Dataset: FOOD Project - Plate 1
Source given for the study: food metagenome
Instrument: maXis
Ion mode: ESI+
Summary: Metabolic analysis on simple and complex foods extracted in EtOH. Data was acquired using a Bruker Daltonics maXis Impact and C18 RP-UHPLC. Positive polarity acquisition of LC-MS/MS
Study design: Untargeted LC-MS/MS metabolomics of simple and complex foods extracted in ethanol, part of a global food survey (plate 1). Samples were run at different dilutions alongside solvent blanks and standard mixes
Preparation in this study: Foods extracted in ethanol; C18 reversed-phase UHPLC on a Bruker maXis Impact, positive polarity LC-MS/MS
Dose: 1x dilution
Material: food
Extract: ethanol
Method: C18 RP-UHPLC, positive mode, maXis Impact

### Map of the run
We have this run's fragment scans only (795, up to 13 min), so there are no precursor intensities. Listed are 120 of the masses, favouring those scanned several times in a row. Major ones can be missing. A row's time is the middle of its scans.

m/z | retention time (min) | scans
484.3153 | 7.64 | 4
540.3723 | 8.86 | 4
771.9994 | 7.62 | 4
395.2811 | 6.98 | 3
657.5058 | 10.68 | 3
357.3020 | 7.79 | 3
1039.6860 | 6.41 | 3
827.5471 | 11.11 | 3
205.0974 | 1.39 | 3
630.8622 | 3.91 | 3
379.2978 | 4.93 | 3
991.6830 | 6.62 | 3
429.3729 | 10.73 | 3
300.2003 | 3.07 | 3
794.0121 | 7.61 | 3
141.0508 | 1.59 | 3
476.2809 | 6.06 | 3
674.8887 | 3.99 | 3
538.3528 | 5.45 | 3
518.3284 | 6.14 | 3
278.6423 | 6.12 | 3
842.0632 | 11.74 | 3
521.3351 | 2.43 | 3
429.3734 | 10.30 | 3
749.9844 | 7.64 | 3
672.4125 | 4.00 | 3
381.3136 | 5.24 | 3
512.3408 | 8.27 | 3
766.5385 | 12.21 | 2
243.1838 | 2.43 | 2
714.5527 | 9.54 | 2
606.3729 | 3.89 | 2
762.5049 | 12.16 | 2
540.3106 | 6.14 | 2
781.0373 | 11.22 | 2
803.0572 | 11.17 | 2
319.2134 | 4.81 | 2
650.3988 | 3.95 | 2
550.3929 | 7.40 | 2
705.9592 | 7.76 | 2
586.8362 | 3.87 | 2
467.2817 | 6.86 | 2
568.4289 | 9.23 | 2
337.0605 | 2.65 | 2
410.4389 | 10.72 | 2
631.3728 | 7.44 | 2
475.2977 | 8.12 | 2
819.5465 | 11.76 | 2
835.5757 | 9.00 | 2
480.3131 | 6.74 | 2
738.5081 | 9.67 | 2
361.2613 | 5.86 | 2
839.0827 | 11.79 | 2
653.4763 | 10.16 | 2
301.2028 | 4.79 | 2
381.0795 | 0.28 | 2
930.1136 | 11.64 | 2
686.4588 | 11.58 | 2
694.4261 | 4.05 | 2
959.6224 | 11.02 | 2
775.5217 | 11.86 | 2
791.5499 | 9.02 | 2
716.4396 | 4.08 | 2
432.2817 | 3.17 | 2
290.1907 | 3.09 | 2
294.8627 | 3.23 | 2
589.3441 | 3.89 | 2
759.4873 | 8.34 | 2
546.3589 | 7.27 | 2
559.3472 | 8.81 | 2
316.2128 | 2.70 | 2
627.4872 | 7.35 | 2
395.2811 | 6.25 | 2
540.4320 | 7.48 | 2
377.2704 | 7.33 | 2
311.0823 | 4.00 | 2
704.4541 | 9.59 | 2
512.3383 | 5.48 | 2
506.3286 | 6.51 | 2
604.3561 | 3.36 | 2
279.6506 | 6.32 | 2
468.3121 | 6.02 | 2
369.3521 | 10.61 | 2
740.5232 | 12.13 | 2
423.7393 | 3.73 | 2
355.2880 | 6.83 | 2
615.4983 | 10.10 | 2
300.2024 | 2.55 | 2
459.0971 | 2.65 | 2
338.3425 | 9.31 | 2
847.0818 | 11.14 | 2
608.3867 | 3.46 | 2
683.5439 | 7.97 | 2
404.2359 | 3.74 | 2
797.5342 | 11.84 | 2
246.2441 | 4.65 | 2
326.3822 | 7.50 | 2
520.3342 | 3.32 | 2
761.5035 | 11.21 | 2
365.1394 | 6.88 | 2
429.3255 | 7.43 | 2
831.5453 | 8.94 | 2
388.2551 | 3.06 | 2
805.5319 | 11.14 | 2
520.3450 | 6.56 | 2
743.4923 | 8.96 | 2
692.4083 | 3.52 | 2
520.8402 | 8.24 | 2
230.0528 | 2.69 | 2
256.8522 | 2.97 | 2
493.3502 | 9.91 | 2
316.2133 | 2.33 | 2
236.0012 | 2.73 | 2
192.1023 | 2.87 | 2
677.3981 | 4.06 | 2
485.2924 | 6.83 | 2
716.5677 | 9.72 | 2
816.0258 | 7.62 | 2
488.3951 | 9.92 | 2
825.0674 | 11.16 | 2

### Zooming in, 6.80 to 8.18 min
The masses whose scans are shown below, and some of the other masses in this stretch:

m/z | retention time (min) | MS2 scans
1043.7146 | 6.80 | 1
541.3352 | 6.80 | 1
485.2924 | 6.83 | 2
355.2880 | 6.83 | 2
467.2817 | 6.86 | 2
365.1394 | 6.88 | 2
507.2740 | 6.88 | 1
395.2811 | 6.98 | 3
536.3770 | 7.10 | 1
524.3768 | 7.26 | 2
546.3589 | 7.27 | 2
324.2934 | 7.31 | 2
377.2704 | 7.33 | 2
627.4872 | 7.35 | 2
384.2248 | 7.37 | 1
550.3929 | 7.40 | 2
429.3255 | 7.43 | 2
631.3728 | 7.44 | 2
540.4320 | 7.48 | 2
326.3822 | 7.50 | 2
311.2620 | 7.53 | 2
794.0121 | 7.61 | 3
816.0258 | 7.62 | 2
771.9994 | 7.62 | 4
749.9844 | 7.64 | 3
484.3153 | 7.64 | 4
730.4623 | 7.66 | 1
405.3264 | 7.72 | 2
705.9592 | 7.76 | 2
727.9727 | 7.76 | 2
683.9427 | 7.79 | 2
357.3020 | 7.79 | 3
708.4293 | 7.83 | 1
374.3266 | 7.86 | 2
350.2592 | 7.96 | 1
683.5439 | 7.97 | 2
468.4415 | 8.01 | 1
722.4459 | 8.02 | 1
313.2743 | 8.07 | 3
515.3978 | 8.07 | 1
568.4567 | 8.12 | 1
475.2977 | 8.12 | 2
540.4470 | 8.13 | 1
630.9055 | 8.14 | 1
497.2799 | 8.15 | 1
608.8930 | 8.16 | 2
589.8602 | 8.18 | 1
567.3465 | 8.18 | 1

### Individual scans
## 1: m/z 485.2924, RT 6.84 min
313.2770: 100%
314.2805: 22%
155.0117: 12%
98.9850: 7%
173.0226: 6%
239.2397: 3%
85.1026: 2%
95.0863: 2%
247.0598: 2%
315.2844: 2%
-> Tentatively the lipid LPG 16:0 (C22H45O9P, [M+H]+). Confidence 0.68.
Peak assignments: 313.2770: C19H37O3+; 155.0117: C3H8O5P+; 98.9850: H4O4P+

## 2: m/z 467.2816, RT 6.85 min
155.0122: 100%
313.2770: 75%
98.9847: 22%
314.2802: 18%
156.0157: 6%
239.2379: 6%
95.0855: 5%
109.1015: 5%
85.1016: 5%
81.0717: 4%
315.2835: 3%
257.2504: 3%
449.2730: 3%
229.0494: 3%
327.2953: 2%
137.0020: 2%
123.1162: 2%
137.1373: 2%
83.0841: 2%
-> Appears at about the same time as scan 1, and the two masses fit one molecule, C22H45O9P, as [M+H]+ there and [M+H-H2O]+ here. The ion is then C22H44O8P+.
Peak assignments: 313.2770: C19H37O3+; 239.2379: C16H31O+; 109.1015: C8H13+; 98.9847: H4O4P+; 95.0855: C7H11+; 85.1016: C6H13+

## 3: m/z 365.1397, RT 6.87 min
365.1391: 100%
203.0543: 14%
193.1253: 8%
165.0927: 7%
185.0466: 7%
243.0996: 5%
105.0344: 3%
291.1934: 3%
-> Composition C20H22NaO5+; not identified further. This ion alone may not settle the call.

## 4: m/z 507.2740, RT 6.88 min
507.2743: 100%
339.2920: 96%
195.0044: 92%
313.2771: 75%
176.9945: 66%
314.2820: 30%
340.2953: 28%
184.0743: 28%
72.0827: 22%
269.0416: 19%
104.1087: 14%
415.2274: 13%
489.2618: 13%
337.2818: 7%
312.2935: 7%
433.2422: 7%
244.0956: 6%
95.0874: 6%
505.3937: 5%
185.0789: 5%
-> Comes out with scan 1, and the two masses fit one molecule, C22H45O9P, as [M+H]+ there and [M+Na]+ here. Likely the lipid LPG 16:0 (C22H45O9P, [M+Na]+). Confidence 0.79.
Peak assignments: 507.2743: precursor; 489.2618: C22H43NaO8P+ (H2O lost); 339.2920: C21H39O3+; 313.2771: C19H37O3+; 95.0874: C7H11+

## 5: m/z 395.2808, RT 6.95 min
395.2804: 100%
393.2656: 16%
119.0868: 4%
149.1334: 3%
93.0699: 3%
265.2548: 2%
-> Formula candidates: C23H39O5+, score 0.77; C24H35N4O+, score 0.14. The first would be C23H38O5 as [M+H]+. Under C23H39O5+: assigned ions: 265.2548 C18H33O+, 149.1334 C11H17+, 119.0868 C9H11+, 93.0699 C7H9+. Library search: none.

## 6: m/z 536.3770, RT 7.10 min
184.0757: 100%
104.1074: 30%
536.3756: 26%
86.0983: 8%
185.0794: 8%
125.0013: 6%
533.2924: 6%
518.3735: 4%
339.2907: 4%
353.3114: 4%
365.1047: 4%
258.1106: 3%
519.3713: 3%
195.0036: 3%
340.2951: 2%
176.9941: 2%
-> Tentatively the lipid LPC 19:1 (C27H54NO7P, [M+H]+). Confidence 0.53.
Peak assignments: 536.3756: precursor; 339.2907: C21H39O3+; 125.0013: C2H6O4P+; 104.1074: C5H14NO+; 86.0983: C5H12N+

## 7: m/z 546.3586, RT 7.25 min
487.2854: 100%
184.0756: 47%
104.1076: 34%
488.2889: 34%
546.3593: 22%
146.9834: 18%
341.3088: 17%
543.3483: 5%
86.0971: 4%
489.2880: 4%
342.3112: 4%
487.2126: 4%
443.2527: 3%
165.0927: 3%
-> Tentatively the lipid LPC 18:0 (C26H54NO7P, [M+Na]+). Confidence 0.58.
Peak assignments: 546.3593: precursor; 487.2854: C23H45NaO7P+ (C3H9N lost); 104.1076: C5H14NO+; 86.0971: C5H12N+

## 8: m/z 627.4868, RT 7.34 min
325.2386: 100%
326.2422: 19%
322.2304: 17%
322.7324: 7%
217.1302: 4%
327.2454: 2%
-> Composition C34H68NaO8+; not identified further. Confidence 0.99.

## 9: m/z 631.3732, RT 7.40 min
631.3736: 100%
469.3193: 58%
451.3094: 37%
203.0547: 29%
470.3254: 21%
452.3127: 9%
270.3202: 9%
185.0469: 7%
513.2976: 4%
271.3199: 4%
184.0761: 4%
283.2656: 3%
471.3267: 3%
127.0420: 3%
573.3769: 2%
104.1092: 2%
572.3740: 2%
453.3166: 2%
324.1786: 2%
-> Likely formula C30H56O12 ([M+Na]+, ion C30H56NaO12+). Confidence 0.96.
Peak assignments: 631.3736: precursor; 513.2976: C23H45O12+; 451.3094: C24H44NaO6+; 283.2656: C18H35O2+; 185.0469: C8H9O5+

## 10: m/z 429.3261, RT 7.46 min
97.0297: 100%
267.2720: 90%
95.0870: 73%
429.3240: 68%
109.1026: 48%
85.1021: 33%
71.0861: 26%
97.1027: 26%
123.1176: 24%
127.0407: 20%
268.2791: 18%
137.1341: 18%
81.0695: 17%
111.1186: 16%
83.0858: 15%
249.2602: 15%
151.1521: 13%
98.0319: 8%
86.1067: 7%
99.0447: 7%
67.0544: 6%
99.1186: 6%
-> Composition C24H45O6+; not identified further. Confidence 0.97.
Peak assignments: 429.3240: precursor; 267.2720: C18H35O+; 249.2602: C18H33+; 137.1341: C10H17+; 127.0407: C6H7O3+; 123.1176: C9H15+; 111.1186: C8H15+; 109.1026: C8H13+; 99.1186: C7H15+; 99.0447: C5H7O2+; 97.1027: C7H13+; 97.0297: C5H5O2+; 95.0870: C7H11+; 85.1021: C6H13+; 83.0858: C6H11+; 81.0695: C6H9+; 71.0861: C5H11+; 67.0544: C5H7+

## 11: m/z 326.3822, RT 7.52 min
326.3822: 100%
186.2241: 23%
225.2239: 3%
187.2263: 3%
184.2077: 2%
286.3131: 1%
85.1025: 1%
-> Likely Didecyl-dimethylammonium, CCCCCCCCCC[N+](C)(C)CCCCCCCCCC or a close isomer (C22H48N, [M]+). Confidence 0.90. Class: Organonitrogen compounds. This scan alone may not settle the call.
Peak assignments: 326.3822: precursor; 186.2241: C12H28N+; 184.2077: C12H26N+

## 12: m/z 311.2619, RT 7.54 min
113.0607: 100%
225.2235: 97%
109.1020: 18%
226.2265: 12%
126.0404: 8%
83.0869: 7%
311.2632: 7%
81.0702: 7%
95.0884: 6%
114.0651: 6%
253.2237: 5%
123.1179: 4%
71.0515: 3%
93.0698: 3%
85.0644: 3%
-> Small ions: 109.1020 C8H13+, 83.0869 C6H11+. Formula candidates: C19H35O3+, score 0.40. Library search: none.

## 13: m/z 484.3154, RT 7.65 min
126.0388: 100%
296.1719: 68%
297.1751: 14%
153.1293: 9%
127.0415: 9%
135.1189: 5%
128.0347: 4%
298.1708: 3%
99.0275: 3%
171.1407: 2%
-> Likely formula C26H45NO5S ([M+H]+, ion C26H46NO5S+). Confidence 0.71.
Peak assignments: 296.1719: C16H26NO2S+; 153.1293: C10H17O+; 135.1189: C10H15+; 128.0347: C5H6NO3+

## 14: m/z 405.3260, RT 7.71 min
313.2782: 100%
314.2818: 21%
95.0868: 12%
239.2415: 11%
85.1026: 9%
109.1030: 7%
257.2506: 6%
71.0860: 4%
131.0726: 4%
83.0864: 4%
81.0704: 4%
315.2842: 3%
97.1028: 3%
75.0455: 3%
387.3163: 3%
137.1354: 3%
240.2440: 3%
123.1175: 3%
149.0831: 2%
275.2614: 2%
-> Small ions: 109.1030 C8H13+, 95.0868 C7H11+, 85.1026 C6H13+. Formula candidates: C22H45O6+, score 0.50. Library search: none.

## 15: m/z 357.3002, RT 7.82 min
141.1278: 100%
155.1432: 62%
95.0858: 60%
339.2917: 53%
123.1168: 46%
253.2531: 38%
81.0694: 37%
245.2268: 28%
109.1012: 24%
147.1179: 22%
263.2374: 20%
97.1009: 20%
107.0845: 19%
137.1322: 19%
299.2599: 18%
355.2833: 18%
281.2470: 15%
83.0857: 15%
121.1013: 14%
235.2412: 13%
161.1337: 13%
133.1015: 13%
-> Likely formula C21H40O4 ([M+H]+, ion C21H41O4+). Confidence 0.87.
Peak assignments: 339.2917: C21H39O3+ (H2O lost); 299.2599: C18H35O3+ (C3H6O lost); 281.2470: C18H33O2+ (C3H8O2 lost); 263.2374: C18H31O+; 253.2531: C17H33O+; 245.2268: C18H29+; 235.2412: C17H31+; 161.1337: C12H17+; 155.1432: C10H19O+; 147.1179: C11H15+; 141.1278: C9H17O+; 137.1322: C10H17+; 133.1015: C10H13+; 123.1168: C9H15+; 121.1013: C9H13+; 109.1012: C8H13+; 107.0845: C8H11+; 97.1009: C7H13+; 95.0858: C7H11+; 83.0857: C6H11+; 81.0694: C6H9+

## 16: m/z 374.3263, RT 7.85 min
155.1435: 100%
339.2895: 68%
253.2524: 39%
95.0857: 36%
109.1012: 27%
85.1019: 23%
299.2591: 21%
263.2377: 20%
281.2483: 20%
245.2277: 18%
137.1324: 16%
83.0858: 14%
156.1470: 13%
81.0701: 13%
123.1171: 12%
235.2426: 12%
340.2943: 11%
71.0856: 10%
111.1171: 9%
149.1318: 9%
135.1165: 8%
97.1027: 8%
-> Appears at about the same time as scan 15, and together they fit one molecule, C21H40O4, as [M+H]+ there and [M+NH4]+ here. That would make the ion C21H44NO4+.
Peak assignments: 339.2895: C21H39O3+ (H2O + NH3 lost); 299.2591: C18H35O3+ (C3H9NO lost); 281.2483: C18H33O2+; 263.2377: C18H31O+; 253.2524: C17H33O+; 245.2277: C18H29+; 155.1435: C10H19O+; 149.1318: C11H17+; 137.1324: C10H17+; 135.1165: C10H15+; 123.1171: C9H15+; 111.1171: C8H15+; 109.1012: C8H13+; 97.1027: C7H13+; 95.0857: C7H11+; 85.1019: C6H13+; 83.0858: C6H11+; 81.0701: C6H9+; 71.0856: C5H11+

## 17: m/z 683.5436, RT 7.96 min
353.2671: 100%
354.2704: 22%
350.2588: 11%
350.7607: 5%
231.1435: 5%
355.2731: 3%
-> Composition C38H76NaO8+; not identified further. Confidence 0.99.

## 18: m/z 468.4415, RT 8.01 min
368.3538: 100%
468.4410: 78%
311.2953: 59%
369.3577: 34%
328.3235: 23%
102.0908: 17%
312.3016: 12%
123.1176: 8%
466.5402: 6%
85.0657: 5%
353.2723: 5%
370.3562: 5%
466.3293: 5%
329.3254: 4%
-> Tentatively CCCCCCCCCCCCCCCCCC(=O)OCCN1C(C)(C)CC(O)CC1(C)C or a related isomer (C29H57NO3, [M+H]+). Confidence 0.62. Class: Fatty Acyls.
Peak assignments: 468.4410: precursor; 368.3538: C23H46NO2+; 328.3235: C20H42NO2+; 311.2953: C20H39O2+; 123.1176: C9H15+; 102.0908: C5H12NO+; 85.0657: C5H9O+

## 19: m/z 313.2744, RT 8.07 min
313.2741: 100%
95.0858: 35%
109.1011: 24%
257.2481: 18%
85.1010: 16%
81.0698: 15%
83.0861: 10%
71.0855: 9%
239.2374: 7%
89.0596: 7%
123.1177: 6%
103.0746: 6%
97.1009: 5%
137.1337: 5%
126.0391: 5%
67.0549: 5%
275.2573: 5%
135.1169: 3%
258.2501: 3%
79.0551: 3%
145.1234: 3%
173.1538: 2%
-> Composition C19H37O3+; not identified further. Confidence 1.00.
Peak assignments: 313.2741: precursor; 275.2573: C16H35O3+ (C3H2 lost); 257.2481: C16H33O2+ (C3H4O lost); 239.2374: C16H31O+ (C3H6O2 lost); 173.1538: C10H21O2+; 145.1234: C8H17O2+; 137.1337: C10H17+; 135.1169: C10H15+; 123.1177: C9H15+; 109.1011: C8H13+; 103.0746: C5H11O2+; 97.1009: C7H13+; 95.0858: C7H11+; 85.1010: C6H13+; 83.0861: C6H11+; 81.0698: C6H9+; 79.0551: C6H7+; 71.0855: C5H11+; 67.0549: C5H7+

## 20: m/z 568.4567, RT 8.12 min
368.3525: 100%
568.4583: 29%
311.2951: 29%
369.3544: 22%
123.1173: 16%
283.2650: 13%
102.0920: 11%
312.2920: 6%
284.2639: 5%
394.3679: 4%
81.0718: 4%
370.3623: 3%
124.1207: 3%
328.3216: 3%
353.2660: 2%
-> Likely formula C33H61NO6 ([M+H]+, ion C33H62NO6+). Confidence 0.84.
Peak assignments: 568.4583: precursor; 394.3679: C25H48NO2+; 368.3525: C23H46NO2+; 312.2920: C19H38NO2+; 311.2951: C20H39O2+; 283.2650: C18H35O2+; 123.1173: C9H15+; 102.0920: C5H12NO+; 81.0718: C6H9+
Chance of each structure for C33H61NO6 [M+H]+: CCCCCCCCCCCCCCCCCC(=O)OCCN1C(C)(C)CC(OC(=O)CCC(=O)O)CC1(C)C (in silico) 0.21; something else 0.79

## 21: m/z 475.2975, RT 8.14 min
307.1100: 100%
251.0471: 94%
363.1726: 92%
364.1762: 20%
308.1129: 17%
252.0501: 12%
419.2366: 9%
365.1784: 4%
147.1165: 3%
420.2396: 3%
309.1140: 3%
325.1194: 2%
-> Likely formula C28H43O4P ([M+H]+, ion C28H44O4P+). Confidence 0.97.
Peak assignments: 419.2366: C24H36O4P+ (C4H8 lost); 363.1726: C20H28O4P+; 307.1100: C16H20O4P+; 251.0471: C12H12O4P+
Chance of each structure for C28H43O4P [M+H]+: bis(2,4-ditert-butylphenyl) hydrogen phosphate, CC(C)(C)c1ccc(OP(=O)(O)Oc2ccc(C(C)(C)C)cc2C(C)(C)C)c(C(C)(C)C)c1 0.58; something else 0.42

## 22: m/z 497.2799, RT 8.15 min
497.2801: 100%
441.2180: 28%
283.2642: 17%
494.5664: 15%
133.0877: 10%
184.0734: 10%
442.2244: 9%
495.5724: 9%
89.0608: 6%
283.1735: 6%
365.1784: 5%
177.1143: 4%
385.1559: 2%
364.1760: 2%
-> Elutes with scan 21, and the two masses fit one molecule, C28H43O4P, as [M+H]+ there and [M+Na]+ here. Going by this scan only: Mass differences fit C4H8 to 441.2180. Small ions: 89.0608 C4H9O2+. Commonly read as 89.0608 (polyethylene glycol unit), though other structures fit. No formula scored well. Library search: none.

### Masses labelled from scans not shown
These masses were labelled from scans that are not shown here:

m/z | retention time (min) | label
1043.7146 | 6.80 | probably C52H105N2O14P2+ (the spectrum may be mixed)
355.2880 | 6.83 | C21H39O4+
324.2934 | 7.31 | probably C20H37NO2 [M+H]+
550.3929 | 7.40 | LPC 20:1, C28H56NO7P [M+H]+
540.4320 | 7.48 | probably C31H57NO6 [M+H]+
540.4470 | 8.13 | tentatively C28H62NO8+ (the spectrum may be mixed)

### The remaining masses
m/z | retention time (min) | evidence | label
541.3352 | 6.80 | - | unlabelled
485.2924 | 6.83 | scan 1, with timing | probably [M+H]+ of the molecule that gives 507.2740 (likely LPG 16:0)
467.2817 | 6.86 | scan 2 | C22H44O8P+
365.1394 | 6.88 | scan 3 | probably C20H22NaO5+
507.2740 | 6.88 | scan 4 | likely LPG 16:0, C22H45O9P [M+Na]+
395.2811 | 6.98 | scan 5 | unlabelled
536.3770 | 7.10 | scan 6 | tentatively LPC 19:1, C27H54NO7P [M+H]+
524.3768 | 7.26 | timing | probably [M+H]+ of the molecule that gives 546.3589 (tentatively LPC 18:0)
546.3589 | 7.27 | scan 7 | tentatively LPC 18:0, C26H54NO7P [M+Na]+
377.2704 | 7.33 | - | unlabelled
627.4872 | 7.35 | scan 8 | C34H68NaO8+
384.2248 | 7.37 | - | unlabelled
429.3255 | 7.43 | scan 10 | C24H45O6+
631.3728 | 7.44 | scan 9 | probably C30H56O12 [M+Na]+
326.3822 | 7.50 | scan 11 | likely Didecyl-dimethylammonium or an isomer, C22H48N [M]+, usually a lab contaminant
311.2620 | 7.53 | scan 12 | unlabelled
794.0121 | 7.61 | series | likely a PEG-type polymer or detergent, one of a series 44.026 Da apart in neutral mass
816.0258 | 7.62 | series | likely a PEG-type polymer or detergent, one of a series 44.026 Da apart in neutral mass
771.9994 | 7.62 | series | likely a PEG-type polymer or detergent, one of a series 44.026 Da apart in neutral mass
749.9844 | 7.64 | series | likely a PEG-type polymer or detergent, one of a series 44.026 Da apart in neutral mass
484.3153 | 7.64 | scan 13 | probably C26H45NO5S [M+H]+
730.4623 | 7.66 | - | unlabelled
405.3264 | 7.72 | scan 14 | unlabelled
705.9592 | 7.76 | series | likely a PEG-type polymer or detergent, one of a series 44.026 Da apart in neutral mass
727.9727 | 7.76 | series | likely a PEG-type polymer or detergent, one of a series 44.026 Da apart in neutral mass
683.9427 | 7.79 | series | likely a PEG-type polymer or detergent, one of a series 44.026 Da apart in neutral mass
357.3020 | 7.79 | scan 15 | probably C21H40O4 [M+H]+
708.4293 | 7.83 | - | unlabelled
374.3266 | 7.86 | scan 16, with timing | probably [M+NH4]+ of the molecule that gives 357.3020 (C21H40O4)
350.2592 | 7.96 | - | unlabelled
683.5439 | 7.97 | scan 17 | C38H76NaO8+
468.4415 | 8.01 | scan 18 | tentatively CCCCCCCCCCCCCCCCCC(=O)OCCN1C(C)(C)CC(O)CC1(C)C or an isomer, C29H57NO3 [M+H]+, usually a lab contaminant
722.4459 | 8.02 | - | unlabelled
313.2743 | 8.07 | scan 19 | C19H37O3+
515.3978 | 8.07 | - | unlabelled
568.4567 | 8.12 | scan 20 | probably C33H61NO6 [M+H]+
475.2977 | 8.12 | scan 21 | probably C28H43O4P [M+H]+
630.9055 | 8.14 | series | likely a PEG-type polymer or detergent, one of a series 44.026 Da apart in neutral mass
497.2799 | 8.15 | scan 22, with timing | probably [M+Na]+ of the molecule that gives 475.2977 (C28H43O4P)
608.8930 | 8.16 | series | likely a PEG-type polymer or detergent, one of a series 44.026 Da apart in neutral mass
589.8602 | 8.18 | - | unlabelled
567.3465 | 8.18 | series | likely a PEG-type polymer or detergent, one of a series 44.026 Da apart in neutral mass

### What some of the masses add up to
- At 6.88 min, 2 masses probably come from one molecule, likely LPG 16:0 (C22H45O9P): 507.2740 [M+Na]+ and 485.2924 [M+H]+.
- At 7.27 min, 2 masses probably come from one molecule, tentatively LPC 18:0 (C26H54NO7P): 546.3589 [M+Na]+ and 524.3768 [M+H]+.
- At 7.79 min, 2 masses probably come from one molecule, C21H40O4: 357.3020 [M+H]+ and 374.3266 [M+NH4]+.
- At 8.12 min, 2 masses probably come from one molecule, C28H43O4P: 475.2977 [M+H]+ and 497.2799 [M+Na]+.